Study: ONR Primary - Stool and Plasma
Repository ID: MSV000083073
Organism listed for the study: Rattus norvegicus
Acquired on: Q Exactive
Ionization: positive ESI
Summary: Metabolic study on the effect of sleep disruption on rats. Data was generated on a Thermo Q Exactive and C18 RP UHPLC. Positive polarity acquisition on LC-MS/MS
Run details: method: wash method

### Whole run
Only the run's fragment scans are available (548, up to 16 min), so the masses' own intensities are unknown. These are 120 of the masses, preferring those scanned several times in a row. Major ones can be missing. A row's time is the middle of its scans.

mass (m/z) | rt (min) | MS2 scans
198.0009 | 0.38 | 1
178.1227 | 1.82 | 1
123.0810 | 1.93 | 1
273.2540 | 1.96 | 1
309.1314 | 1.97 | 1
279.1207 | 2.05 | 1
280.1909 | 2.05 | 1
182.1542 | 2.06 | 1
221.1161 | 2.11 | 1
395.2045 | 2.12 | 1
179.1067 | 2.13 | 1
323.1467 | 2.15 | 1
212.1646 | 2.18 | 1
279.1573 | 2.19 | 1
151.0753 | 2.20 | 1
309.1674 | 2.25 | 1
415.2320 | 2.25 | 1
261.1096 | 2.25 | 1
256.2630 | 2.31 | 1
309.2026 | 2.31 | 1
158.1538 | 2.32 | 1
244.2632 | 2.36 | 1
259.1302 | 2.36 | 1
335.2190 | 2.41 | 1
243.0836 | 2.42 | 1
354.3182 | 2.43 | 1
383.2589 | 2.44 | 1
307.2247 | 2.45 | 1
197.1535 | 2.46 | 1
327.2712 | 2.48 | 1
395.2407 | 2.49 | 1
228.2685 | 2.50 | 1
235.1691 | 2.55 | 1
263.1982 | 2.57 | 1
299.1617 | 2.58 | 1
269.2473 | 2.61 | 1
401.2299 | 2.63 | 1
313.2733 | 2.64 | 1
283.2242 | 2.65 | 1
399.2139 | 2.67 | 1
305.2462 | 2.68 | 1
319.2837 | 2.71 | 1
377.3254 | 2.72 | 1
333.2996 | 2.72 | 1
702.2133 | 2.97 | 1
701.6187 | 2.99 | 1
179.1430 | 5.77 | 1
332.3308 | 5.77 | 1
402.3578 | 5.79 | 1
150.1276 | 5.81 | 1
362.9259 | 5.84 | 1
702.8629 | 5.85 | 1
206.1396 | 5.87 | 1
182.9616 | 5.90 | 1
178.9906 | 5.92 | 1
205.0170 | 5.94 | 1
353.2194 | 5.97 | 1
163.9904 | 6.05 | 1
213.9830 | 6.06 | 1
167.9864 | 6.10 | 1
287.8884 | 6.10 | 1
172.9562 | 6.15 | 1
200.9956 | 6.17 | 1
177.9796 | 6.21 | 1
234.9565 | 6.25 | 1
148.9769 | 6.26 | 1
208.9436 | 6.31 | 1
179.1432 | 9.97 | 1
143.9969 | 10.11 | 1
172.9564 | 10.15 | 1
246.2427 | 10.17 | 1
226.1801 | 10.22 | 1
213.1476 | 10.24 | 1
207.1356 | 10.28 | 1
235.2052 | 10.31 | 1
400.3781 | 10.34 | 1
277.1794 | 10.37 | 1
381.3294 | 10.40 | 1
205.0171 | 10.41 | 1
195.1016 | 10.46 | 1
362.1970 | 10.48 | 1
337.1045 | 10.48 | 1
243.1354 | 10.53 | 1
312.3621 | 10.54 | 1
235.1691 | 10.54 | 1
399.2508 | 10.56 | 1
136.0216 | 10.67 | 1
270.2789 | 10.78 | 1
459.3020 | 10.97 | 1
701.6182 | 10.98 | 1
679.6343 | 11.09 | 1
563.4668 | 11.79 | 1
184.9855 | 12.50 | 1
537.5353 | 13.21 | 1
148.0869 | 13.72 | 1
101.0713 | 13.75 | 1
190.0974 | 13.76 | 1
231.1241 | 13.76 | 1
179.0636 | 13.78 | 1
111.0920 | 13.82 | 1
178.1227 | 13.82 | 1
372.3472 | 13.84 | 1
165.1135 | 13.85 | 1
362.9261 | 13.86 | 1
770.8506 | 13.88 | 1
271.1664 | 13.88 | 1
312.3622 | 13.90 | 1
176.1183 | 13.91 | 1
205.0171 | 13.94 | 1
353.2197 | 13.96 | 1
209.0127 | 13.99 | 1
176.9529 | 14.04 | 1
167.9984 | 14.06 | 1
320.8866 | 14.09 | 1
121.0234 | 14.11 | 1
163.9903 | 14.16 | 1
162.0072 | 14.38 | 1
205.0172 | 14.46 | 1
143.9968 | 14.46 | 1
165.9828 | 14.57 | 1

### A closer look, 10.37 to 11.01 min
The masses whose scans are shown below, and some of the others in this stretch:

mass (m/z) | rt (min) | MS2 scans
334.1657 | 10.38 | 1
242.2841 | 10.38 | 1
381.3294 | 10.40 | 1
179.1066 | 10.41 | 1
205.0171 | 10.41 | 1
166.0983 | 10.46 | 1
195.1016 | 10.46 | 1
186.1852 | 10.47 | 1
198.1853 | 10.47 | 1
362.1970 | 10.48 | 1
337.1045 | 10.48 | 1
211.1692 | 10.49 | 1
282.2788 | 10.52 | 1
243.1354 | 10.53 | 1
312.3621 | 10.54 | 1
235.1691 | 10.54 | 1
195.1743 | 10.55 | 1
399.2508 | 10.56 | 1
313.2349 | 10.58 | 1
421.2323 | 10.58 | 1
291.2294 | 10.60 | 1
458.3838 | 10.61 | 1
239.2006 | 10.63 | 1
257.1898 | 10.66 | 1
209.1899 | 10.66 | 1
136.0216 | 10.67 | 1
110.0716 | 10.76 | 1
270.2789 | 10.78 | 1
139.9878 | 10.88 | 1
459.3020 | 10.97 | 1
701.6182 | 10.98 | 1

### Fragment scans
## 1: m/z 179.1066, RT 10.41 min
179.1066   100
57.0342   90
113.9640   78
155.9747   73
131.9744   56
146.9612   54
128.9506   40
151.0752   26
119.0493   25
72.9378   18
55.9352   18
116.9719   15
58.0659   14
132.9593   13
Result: Likely formula C11H14O2 ([M+H]+, ion C11H15O2+). Much of the strong signal is not assigned to this ion.

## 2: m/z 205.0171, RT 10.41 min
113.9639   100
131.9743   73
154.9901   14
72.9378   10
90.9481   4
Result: Likely inorganic or metal-containing ion. Confidence 0.80.

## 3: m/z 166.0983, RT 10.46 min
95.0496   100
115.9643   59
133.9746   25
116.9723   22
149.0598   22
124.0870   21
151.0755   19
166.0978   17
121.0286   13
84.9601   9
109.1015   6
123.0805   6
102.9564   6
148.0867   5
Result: Likely formula C8H11N3O ([M+H]+, ion C8H12N3O+).

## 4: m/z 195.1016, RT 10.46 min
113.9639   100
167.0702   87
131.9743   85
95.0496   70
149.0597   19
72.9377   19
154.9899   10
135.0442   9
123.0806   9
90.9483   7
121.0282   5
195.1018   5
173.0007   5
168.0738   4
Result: Tentative composition C11H15O3+. Much of the strong signal is not assigned to this ion.

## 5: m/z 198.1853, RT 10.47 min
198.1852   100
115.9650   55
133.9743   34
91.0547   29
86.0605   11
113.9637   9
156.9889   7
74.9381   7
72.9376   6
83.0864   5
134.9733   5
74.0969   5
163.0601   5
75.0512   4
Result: The ion is C12H24NO+. This scan alone may not settle the call.

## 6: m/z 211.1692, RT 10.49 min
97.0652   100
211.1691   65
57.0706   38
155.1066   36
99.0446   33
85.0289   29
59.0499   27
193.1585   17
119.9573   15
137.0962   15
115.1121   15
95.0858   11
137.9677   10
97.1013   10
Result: Likely formula C13H22O2 ([M+H]+, ion C13H23O2+). Confidence 0.86.
Assigned peaks: 211.1691 C13H23O2+ precursor | 193.1585 C13H21O+ (H2O lost) | 155.1066 C9H15O2+ (C4H8 lost) | 137.0962 C9H13O+ (C4H10O lost) | 115.1121 C7H15O+ (C6H8O lost) | 99.0446 C5H7O2+ (C8H16 lost) | 97.1013 C7H13+ (C6H10O2 lost) | 97.0652 C6H9O+ (C7H14O lost) | 95.0858 C7H11+ (C6H12O2 lost) | 85.0289 C4H5O2+ (C9H18 lost) | 59.0499 C3H7O+ (C10H16O lost) | 57.0706 C4H9+ (C9H14O2 lost)

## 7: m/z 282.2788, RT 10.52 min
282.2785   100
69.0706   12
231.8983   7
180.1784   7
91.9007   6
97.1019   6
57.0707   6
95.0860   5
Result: The ion is C18H36NO+. Confidence 0.99.
Assigned peaks: 282.2785 C18H36NO+ precursor | 97.1019 C7H13+ (C11H23NO lost) | 95.0860 C7H11+ (C11H25NO lost) | 69.0706 C5H9+ | 57.0707 C4H9+

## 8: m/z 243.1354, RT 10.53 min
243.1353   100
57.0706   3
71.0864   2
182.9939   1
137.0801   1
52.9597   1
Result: Tentative composition C14H20NaO2+. Confidence 0.54.
Assigned peaks: 243.1353 C14H20NaO2+ precursor | 71.0864 C5H11+ (C9H9NaO2 lost) | 57.0706 C4H9+ (C10H11NaO2 lost)

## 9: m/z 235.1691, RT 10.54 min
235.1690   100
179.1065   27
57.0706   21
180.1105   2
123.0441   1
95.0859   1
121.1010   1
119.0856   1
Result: Tentatively 3,5-Ditert-butyl-4-hydroxybenzaldehyde, CC(C)(C)c1cc(C=O)cc(C(C)(C)C)c1O or a related isomer (C15H22O2, [M+H]+). Confidence 0.58.
Structure candidates for C15H22O2 [M+H]+, most likely first: 3,5-Ditert-butyl-4-hydroxybenzaldehyde, CC(C)(C)c1cc(C=O)cc(C(C)(C)C)c1O: 45% | 3,5-Di-tert-butylsalicylaldehyde, CC(C)(C)c1cc(C=O)c(O)c(C(C)(C)C)c1: 6% | other: 49%
Assigned peaks: 235.1690 C15H23O2+ precursor | 179.1065 C11H15O2+ (C4H8 lost) | 123.0441 C7H7O2+ (C8H16 lost) | 57.0706 C4H9+ (C11H14O2 lost)

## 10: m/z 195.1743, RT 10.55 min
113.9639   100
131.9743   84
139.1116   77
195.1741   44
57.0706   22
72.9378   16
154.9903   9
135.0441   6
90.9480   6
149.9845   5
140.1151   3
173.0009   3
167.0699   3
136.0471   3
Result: The ion is C13H23O+. This scan alone may not settle the call. Much of the strong signal is not assigned to this ion.

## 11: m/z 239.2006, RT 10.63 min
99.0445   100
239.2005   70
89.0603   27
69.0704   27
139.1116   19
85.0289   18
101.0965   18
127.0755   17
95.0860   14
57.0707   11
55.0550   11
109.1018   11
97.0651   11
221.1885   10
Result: The ion is C15H27O2+. Confidence 1.00.
Assigned peaks: 239.2005 C15H27O2+ precursor | 139.1116 C9H15O+ (C6H12O lost) | 127.0755 C7H11O2+ (C8H16 lost) | 109.1018 C8H13+ (C7H14O2 lost) | 101.0965 C6H13O+ (C9H14O lost) | 99.0445 C5H7O2+ (C10H20 lost) | 97.0651 C6H9O+ (C9H18O lost) | 95.0860 C7H11+ (C8H16O2 lost) | 85.0289 C4H5O2+ (C11H22 lost) | 69.0704 C5H9+ (C10H18O2 lost) | 57.0707 C4H9+ (C11H18O2 lost) | 55.0550 C4H7+ (C11H20O2 lost)

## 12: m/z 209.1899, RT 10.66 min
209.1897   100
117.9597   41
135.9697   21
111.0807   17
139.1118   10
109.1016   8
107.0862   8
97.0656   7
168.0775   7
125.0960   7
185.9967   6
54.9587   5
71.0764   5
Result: Tentative composition C14H25O+.

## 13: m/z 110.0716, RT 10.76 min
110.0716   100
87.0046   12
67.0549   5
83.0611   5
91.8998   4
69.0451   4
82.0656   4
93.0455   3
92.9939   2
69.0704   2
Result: The ion is C5H8N3+.

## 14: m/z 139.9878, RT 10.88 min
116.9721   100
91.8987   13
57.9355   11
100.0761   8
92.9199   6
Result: Likely inorganic or metal-containing ion. Confidence 0.65.

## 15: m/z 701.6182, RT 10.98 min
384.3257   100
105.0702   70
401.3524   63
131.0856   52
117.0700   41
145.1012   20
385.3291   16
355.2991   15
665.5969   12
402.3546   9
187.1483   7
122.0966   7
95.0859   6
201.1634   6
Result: Tentative composition C44H81N2O4+. Confidence 0.67.
Structure candidates for C44H80N2O4 [M+H]+, most likely first: CCCCCCC(O)CCCCCCCCCCC(=O)NCc1cccc(CNC(=O)CCCCCCCCCCC(O)CCCCCC)c1: 32% | other: 68%
Assigned peaks: 401.3524 C26H45N2O+ | 201.1634 C15H21+ | 187.1483 C14H19+ | 145.1012 C11H13+ | 131.0856 C10H11+ | 122.0966 C8H12N+ | 117.0700 C9H9+ | 105.0702 C8H9+ | 95.0859 C7H11+

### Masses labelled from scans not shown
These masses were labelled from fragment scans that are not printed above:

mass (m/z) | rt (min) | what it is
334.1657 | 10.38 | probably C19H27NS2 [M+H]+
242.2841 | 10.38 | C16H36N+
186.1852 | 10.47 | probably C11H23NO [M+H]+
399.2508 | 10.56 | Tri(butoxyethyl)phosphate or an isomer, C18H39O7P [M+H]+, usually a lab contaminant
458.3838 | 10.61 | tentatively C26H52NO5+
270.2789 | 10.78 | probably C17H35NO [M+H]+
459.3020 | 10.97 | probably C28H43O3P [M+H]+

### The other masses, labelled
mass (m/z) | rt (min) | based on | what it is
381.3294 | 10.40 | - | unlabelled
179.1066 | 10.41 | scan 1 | probably C11H14O2 [M+H]+ (the spectrum may be mixed)
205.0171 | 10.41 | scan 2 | probably an inorganic or metal-containing ion
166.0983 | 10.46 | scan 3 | probably C8H11N3O [M+H]+
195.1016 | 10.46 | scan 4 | tentatively C11H15O3+ (the spectrum may be mixed)
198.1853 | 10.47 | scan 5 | probably C12H24NO+
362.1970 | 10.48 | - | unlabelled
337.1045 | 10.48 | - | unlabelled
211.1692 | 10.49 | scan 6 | probably C13H22O2 [M+H]+
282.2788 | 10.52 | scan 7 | C18H36NO+
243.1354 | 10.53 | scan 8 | tentatively C14H20NaO2+
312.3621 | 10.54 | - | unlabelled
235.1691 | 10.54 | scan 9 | tentatively 3,5-Ditert-butyl-4-hydroxybenzaldehyde or an isomer, C15H22O2 [M+H]+, usually a lab contaminant
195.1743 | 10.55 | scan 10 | probably C13H23O+ (the spectrum may be mixed)
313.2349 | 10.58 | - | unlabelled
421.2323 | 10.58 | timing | probably [M+Na]+ of the molecule that gives 399.2508 (Tri(butoxyethyl)phosphate or an isomer), usually a lab contaminant
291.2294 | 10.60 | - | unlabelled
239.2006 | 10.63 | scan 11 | C15H27O2+
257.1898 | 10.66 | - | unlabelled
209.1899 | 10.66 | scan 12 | tentatively C14H25O+
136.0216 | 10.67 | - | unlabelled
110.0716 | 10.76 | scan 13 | probably C5H8N3+
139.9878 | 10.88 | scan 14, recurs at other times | probably an inorganic or metal-containing ion (perhaps background, or a peak's tail)
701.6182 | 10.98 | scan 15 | tentatively C44H81N2O4+

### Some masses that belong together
- At 10.56 min, 2 masses probably come from one molecule, Tri(butoxyethyl)phosphate or an isomer (C18H39O7P), usually a lab contaminant: 399.2508 [M+H]+ and 421.2323 [M+Na]+.